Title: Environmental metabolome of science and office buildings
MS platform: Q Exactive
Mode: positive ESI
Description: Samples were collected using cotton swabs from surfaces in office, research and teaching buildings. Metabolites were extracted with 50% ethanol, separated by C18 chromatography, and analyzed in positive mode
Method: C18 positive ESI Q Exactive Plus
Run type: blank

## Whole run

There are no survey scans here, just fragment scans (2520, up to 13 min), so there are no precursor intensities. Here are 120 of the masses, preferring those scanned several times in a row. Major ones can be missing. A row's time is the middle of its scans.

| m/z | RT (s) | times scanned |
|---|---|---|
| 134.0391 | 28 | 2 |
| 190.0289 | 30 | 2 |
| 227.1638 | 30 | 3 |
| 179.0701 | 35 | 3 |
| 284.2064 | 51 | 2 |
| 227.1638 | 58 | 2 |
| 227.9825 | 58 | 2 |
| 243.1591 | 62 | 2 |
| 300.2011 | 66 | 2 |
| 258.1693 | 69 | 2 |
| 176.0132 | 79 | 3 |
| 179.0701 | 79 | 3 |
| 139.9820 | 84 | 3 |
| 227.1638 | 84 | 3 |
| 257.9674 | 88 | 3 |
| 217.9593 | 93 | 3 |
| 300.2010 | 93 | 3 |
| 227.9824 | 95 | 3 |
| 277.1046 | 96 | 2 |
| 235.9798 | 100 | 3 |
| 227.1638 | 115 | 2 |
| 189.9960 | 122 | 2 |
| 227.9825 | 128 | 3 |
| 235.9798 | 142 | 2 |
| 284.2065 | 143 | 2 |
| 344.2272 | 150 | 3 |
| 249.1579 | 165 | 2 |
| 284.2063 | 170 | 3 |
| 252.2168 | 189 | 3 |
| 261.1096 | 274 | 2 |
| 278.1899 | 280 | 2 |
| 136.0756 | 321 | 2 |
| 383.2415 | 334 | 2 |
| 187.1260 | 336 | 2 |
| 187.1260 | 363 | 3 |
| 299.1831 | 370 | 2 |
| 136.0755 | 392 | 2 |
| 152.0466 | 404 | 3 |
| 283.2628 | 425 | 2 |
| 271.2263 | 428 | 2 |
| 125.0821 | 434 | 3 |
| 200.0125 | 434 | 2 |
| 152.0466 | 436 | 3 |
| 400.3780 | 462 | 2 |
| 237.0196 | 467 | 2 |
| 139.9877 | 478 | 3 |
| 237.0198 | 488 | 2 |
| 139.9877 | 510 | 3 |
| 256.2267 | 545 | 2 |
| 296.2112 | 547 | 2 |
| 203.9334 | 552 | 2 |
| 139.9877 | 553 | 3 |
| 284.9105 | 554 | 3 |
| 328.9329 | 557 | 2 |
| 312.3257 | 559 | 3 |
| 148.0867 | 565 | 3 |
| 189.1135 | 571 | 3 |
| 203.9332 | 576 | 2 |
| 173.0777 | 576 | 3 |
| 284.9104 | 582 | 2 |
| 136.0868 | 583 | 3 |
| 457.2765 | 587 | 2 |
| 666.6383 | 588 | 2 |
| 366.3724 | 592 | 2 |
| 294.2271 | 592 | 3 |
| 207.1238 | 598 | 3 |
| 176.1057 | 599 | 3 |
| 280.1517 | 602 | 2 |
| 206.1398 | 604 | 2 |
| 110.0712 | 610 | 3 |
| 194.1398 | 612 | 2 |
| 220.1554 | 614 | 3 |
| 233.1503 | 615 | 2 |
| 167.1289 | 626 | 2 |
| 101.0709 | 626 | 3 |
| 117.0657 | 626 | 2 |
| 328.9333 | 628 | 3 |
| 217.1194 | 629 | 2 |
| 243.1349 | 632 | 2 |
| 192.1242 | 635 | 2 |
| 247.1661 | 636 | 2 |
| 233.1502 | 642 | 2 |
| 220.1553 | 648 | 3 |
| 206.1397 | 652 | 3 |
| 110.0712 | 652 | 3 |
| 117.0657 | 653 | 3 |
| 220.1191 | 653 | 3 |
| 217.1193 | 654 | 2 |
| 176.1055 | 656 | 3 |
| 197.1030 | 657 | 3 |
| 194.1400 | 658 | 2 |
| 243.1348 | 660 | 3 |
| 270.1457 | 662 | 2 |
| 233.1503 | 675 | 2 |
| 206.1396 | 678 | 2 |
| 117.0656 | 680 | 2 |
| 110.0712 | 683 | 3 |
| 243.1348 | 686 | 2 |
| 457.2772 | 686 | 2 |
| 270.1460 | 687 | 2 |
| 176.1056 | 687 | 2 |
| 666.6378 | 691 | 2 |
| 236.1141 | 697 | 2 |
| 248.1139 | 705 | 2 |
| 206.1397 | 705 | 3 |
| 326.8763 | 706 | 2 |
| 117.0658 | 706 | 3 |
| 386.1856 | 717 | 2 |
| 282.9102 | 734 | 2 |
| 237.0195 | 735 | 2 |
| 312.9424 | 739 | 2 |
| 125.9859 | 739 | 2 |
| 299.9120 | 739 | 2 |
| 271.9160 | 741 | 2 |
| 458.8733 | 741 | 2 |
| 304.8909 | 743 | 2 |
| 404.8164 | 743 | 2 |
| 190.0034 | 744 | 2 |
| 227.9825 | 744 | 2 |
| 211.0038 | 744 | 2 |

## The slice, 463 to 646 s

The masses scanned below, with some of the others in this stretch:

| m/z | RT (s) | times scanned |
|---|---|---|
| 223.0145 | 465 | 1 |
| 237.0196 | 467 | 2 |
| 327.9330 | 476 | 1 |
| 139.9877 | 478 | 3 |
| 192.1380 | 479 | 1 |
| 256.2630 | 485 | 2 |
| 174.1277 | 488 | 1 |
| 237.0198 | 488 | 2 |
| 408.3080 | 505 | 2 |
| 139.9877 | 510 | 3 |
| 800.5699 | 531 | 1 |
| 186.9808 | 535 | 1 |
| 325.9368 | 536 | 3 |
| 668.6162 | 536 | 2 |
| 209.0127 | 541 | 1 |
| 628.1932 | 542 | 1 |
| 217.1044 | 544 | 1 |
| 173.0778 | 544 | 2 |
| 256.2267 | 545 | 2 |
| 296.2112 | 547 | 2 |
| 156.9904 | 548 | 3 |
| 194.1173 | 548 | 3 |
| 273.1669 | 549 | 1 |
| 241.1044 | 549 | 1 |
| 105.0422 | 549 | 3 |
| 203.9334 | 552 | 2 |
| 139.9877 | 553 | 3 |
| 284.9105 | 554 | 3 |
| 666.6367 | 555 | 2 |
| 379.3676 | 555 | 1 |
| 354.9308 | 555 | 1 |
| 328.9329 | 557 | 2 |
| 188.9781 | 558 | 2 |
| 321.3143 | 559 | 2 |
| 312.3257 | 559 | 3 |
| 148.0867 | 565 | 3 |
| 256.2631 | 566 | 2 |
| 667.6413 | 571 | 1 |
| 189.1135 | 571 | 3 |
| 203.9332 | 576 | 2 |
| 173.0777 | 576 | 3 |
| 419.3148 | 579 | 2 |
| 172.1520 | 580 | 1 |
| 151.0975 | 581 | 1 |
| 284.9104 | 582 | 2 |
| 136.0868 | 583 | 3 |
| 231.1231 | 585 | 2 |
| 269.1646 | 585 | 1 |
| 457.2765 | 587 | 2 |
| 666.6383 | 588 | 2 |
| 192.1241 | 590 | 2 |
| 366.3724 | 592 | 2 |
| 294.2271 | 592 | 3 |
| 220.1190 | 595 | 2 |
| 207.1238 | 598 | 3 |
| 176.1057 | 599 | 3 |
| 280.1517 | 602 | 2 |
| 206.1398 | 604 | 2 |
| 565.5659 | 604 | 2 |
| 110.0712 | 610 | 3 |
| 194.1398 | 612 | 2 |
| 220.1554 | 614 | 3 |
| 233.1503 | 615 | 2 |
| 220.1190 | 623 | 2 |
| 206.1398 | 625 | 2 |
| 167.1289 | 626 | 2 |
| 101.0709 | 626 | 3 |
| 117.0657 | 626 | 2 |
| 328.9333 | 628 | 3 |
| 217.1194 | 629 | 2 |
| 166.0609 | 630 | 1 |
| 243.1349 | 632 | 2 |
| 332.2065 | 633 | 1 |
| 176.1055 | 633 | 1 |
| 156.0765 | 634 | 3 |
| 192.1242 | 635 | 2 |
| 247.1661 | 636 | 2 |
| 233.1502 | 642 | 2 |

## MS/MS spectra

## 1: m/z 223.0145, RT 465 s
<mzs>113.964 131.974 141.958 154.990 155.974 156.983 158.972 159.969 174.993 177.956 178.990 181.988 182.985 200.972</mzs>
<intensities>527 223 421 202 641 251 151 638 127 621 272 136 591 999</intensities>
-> Reads as inorganic or metal-containing ion. (p = 0.80)

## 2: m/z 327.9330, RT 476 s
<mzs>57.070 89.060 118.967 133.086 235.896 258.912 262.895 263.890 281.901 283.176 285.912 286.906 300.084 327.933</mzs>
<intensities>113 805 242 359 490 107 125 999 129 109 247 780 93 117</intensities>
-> Small ions: 89.060 C4H9O2+, 57.070 C4H9+. Often a marker: 89.060 (polyethylene glycol unit); isomers are possible.

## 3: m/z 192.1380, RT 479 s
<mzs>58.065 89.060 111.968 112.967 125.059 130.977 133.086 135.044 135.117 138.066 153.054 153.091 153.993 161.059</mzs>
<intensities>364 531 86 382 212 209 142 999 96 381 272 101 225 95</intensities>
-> Tentative composition C12H18NO+. Some main peaks are unassigned, so the spectrum may be mixed.

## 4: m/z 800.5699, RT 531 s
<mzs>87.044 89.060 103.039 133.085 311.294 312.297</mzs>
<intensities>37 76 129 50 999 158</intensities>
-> [M+NH4]+ of C40H78O14; probably CCCCCCCCCCCCCCCCCC(=O)OCCOCCOCCOCCOCCOCCOCCOCCOCCOCCOCC(=O)O or a near isomer. (p = 0.74). Class: Carboxylic acids and derivatives.
Assigned peaks:
  89.060: C4H9O2+
  103.039: C4H7O3+
  133.085: C6H13O3+
  311.294: C20H39O2+

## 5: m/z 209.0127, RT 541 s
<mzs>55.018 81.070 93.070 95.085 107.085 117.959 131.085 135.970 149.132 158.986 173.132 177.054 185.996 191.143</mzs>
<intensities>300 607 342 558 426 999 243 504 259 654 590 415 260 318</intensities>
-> Small ions: 55.018 C3H3O+.

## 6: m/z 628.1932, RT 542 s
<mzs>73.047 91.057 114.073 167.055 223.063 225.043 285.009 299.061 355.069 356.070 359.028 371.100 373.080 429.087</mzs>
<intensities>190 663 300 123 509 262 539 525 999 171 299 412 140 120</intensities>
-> Reads as siloxane background ion. (p = 0.95)

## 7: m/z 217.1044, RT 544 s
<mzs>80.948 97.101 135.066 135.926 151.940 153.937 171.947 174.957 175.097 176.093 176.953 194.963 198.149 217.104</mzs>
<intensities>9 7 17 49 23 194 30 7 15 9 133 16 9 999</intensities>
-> Tentative composition C8H18NaO5+. The call may need more than this one scan.

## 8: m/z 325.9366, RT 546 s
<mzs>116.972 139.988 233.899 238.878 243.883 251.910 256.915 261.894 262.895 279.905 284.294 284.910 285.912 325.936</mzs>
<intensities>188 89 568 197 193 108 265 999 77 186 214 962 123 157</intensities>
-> Reads as inorganic or metal-containing ion. (p = 0.80)

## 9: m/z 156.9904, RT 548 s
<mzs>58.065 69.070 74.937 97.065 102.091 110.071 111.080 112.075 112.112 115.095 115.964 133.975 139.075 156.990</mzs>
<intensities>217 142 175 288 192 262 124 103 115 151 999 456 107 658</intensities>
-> Reads as inorganic or metal-containing ion. A better scan would help confirm this. (p = 0.78)

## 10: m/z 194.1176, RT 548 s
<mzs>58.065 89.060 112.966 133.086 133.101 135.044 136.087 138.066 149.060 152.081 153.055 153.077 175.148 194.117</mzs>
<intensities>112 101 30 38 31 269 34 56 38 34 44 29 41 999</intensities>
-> Ion C11H16NO2+, likely [M+H]+ of C11H15NO2; structure open. (p = 0.83).
Assigned peaks:
  58.065: C3H8N+ loss of C8H8O2
  133.101: C10H13+ loss of CH3NO2
  135.044: C8H7O2+ loss of C3H9N
  149.060: C9H9O2+ loss of C2H7N
  194.117: C11H16NO2+ precursor

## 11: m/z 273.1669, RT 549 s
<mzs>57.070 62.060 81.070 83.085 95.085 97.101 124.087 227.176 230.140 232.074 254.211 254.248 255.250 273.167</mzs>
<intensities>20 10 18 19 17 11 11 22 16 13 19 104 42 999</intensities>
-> Small ions: 124.087 C6H10N3+, 97.101 C7H13+, 95.085 C7H11+, 83.085 C6H11+, 81.070 C6H9+, 62.060 C2H8NO+, 57.070 C4H9+.

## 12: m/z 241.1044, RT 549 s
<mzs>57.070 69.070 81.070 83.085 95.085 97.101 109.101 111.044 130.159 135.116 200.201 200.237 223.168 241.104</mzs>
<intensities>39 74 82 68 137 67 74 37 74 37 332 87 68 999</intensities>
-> Tentative composition C10H18NaO5+. (p = 0.73).
Assigned peaks:
  57.070: C4H9+ loss of C6H9NaO5
  69.070: C5H9+ loss of C5H9NaO5
  81.070: C6H9+ loss of C4H9NaO5
  83.085: C6H11+ loss of C4H7NaO5
  95.085: C7H11+ loss of C3H7NaO5
  97.101: C7H13+ loss of C3H5NaO5
  109.101: C8H13+ loss of C2H5NaO5
  111.044: C6H7O2+
  241.104: C10H18NaO5+ precursor

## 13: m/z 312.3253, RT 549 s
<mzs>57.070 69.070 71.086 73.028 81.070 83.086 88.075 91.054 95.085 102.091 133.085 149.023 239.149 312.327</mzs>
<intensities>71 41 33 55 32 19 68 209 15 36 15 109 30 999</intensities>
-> Ion formula C20H42NO+; adduct and structure open.

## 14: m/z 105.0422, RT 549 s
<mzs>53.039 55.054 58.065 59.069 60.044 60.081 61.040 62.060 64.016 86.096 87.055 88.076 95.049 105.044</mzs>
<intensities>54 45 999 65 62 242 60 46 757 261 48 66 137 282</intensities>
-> Small ions: 60.044 C2H6NO+, 53.039 C4H5+.

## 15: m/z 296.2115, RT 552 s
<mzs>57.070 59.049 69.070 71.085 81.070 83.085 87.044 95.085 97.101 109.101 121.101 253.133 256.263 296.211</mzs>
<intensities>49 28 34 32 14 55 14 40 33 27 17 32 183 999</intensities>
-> Small ions: 121.101 C9H13+, 109.101 C8H13+, 97.101 C7H13+, 95.085 C7H11+, 87.044 C4H7O2+, 83.085 C6H11+, 81.070 C6H9+, 71.085 C5H11+, 69.070 C5H9+, 59.049 C3H7O+, 57.070 C4H9+.

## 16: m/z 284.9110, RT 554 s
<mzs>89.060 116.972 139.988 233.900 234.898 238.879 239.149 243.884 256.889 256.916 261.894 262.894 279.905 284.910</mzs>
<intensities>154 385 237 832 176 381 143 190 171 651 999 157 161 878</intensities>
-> Reads as inorganic or metal-containing ion. (p = 0.80)

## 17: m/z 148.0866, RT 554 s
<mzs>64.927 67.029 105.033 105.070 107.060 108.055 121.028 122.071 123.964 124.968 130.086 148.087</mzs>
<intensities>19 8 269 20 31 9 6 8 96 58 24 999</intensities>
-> Ion formula C8H10N3+; adduct and structure open. A better scan would help confirm this.

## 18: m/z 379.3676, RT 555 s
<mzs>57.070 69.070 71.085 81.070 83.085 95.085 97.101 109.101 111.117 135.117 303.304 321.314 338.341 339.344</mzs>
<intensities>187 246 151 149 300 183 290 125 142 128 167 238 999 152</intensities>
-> Tentative composition C24H47N2O+. This ion alone may not settle the call. (p = 0.58).
Assigned peaks:
  57.070: C4H9+
  69.070: C5H9+
  71.085: C5H11+
  81.070: C6H9+
  83.085: C6H11+
  95.085: C7H11+
  97.101: C7H13+
  109.101: C8H13+
  111.117: C8H15+
  135.117: C10H15+
  303.304: C22H39+ loss of C2H8N2O
  321.314: C22H41O+ loss of C2H6N2
  338.341: C22H44NO+ loss of C2H3N

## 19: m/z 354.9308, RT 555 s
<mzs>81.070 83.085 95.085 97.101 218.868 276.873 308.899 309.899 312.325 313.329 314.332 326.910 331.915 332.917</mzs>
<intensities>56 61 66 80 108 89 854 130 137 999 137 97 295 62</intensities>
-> Reads as inorganic or metal-containing ion. A better scan would help confirm this. (p = 0.75)

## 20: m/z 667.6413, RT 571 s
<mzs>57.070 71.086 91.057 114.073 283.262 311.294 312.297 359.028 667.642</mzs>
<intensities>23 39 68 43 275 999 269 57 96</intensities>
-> Ion formula C42H84NO4+; adduct and structure open. What was isolated is the M+1 isotope of that ion. (p = 0.92)

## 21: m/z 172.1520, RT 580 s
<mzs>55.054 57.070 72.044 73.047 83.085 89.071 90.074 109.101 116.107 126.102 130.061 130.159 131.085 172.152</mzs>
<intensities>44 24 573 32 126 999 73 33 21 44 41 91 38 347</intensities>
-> Ion C9H19N2O+, likely [M+H]+ of C9H18N2O; structure open. What was isolated is the M+1 isotope of that ion. (p = 0.80)

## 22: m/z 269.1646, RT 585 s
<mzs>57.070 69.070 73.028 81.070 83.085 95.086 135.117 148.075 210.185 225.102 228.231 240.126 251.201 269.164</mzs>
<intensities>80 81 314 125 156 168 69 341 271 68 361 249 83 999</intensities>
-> Small ions: 135.117 C10H15+, 95.086 C7H11+, 83.085 C6H11+, 81.070 C6H9+, 69.070 C5H9+, 57.070 C4H9+.

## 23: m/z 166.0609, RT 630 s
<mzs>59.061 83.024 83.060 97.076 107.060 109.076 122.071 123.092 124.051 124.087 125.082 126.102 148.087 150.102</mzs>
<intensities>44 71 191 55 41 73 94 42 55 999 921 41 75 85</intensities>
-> Small ions: 124.051 C5H6N3O+, 122.071 C6H8N3+, 83.060 C4H7N2+, 83.024 C3H3N2O+.

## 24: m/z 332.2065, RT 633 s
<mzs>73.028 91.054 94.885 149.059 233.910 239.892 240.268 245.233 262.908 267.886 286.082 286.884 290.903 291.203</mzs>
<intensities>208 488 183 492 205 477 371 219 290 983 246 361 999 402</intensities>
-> Tentative composition C16H30NO6+. The call may need more than this one scan.

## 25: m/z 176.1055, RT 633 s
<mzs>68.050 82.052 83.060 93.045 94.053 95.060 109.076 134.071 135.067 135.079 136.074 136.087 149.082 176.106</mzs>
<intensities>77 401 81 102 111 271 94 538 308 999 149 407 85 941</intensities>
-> Small ions: 149.082 C7H9N4+, 136.087 C7H10N3+, 135.067 C6H7N4+, 134.071 C7H8N3+, 109.076 C6H9N2+, 68.050 C4H6N+.

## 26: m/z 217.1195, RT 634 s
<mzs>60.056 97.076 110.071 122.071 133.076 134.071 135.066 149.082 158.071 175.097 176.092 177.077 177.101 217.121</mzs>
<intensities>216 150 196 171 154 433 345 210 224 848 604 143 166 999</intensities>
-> Tentative composition C10H13N6+. (p = 0.74).
Assigned peaks:
  97.076: C5H9N2+ loss of C5H4N4
  110.071: C5H8N3+ loss of C5H5N3
  122.071: C6H8N3+ loss of C4H5N3
  133.076: C8H9N2+ loss of C2H4N4
  134.071: C7H8N3+ loss of C3H5N3
  135.066: C6H7N4+ loss of C4H6N2
  149.082: C7H9N4+ loss of C3H4N2
  158.071: C9H8N3+ loss of CH5N3
  175.097: C9H11N4+ loss of CH2N2
  176.092: C8H10N5+ loss of C2H3N
  177.101: C8H11N5+•
  217.121: C10H13N6+ precursor

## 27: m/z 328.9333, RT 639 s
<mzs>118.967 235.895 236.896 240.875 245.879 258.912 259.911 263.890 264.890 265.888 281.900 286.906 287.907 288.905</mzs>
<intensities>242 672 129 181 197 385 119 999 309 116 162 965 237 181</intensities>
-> Reads as inorganic or metal-containing ion. (p = 0.80)

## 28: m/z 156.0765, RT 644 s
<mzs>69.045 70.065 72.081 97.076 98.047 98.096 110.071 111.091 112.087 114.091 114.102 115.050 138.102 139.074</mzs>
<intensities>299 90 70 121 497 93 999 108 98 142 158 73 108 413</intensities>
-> [M+H]+ of C6H9N3O2, probably histidine, NC(Cc1c[nH]cn1)C(=O)O. (p = 0.76).
Structure candidates for C6H9N3O2 [M+H]+, most likely first:
  76% histidine, NC(Cc1c[nH]cn1)C(=O)O
  24% something else
Assigned peaks:
  69.045: C3H5N2+ loss of C3H5NO2
  70.065: C4H8N+ loss of C2H2N2O2
  72.081: C4H10N+ loss of C2N2O2
  97.076: C5H9N2+ loss of CHNO2
  110.071: C5H8N3+ histidine immonium
  112.087: C5H10N3+ loss of CO2
  115.050: C4H7N2O2+ loss of C2H3N
  139.074: C6H9N3O+•

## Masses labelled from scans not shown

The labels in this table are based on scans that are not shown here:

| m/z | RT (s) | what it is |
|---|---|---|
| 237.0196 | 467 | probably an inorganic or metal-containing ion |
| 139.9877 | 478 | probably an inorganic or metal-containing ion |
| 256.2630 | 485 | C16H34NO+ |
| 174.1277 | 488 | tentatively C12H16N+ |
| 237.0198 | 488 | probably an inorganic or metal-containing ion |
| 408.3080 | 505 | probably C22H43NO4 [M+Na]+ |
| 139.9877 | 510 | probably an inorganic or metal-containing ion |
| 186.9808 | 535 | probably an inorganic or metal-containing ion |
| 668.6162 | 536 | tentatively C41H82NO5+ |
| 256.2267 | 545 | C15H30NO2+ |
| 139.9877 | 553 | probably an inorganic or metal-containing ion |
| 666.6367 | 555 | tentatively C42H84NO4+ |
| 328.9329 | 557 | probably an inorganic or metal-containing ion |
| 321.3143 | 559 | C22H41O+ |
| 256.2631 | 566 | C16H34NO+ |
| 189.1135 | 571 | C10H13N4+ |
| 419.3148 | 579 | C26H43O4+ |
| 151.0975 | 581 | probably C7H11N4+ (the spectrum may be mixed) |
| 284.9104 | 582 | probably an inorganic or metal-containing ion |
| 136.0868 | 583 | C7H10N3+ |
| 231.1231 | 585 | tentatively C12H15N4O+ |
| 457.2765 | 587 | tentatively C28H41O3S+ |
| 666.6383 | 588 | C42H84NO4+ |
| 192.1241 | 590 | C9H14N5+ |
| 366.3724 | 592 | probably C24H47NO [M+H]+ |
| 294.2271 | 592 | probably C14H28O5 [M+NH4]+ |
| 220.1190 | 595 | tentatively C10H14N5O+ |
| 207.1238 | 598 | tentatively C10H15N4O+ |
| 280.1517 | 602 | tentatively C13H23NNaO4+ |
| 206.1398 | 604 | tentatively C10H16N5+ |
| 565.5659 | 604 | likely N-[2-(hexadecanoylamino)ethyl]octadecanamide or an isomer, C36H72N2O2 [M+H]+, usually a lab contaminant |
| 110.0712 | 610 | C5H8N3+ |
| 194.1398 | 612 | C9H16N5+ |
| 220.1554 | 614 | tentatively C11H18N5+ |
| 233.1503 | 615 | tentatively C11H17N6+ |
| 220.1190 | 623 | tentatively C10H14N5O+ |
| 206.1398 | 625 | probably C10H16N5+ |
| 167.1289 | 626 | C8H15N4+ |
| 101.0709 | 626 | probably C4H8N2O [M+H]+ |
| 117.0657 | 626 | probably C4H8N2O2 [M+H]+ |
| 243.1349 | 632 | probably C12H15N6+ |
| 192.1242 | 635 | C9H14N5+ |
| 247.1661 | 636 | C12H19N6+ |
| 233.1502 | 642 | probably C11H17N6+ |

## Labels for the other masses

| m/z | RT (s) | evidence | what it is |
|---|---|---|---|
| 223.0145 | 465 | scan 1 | probably an inorganic or metal-containing ion |
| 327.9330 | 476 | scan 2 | unassigned |
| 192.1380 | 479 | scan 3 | tentatively C12H18NO+ (the spectrum may be mixed) |
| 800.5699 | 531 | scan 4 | likely CCCCCCCCCCCCCCCCCC(=O)OCCOCCOCCOCCOCCOCCOCCOCCOCCOCCOCC(=O)O or an isomer, C40H78O14 [M+NH4]+, usually a lab contaminant |
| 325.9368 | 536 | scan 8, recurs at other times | probably an inorganic or metal-containing ion (perhaps background, or a peak's tail) |
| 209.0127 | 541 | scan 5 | unassigned |
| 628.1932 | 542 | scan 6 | probably a siloxane background ion |
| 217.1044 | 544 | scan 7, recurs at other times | tentatively C8H18NaO5+ (perhaps background, or a peak's tail) |
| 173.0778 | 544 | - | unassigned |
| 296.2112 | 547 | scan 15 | unassigned |
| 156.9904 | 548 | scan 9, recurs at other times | probably an inorganic or metal-containing ion (perhaps background, or a peak's tail) |
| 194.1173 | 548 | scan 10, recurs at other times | probably C11H15NO2 [M+H]+ (perhaps background, or a peak's tail) |
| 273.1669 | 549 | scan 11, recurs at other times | unassigned (perhaps background, or a peak's tail) |
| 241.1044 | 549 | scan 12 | tentatively C10H18NaO5+ |
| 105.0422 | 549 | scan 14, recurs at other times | unassigned (perhaps background, or a peak's tail) |
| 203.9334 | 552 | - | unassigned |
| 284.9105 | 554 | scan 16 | probably an inorganic or metal-containing ion |
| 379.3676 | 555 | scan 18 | tentatively C24H47N2O+ |
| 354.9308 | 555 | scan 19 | probably an inorganic or metal-containing ion |
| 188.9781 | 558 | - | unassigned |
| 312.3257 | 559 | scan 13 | probably C20H42NO+ |
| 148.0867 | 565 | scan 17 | probably C8H10N3+ |
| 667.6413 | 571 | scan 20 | perhaps an isotope peak of C42H84NO4+ |
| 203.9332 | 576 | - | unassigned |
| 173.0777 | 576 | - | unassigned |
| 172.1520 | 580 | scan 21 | perhaps an isotope peak of C9H19N2O+ |
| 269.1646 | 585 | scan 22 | unassigned |
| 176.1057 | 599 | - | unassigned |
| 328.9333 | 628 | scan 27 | probably an inorganic or metal-containing ion |
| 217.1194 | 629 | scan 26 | tentatively C10H13N6+ |
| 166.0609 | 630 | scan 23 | unassigned |
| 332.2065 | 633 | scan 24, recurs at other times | tentatively C16H30NO6+ (perhaps background, or a peak's tail) |
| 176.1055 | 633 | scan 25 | unassigned |
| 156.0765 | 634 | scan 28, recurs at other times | likely histidine, C6H9N3O2 [M+H]+ (perhaps background, or a peak's tail) |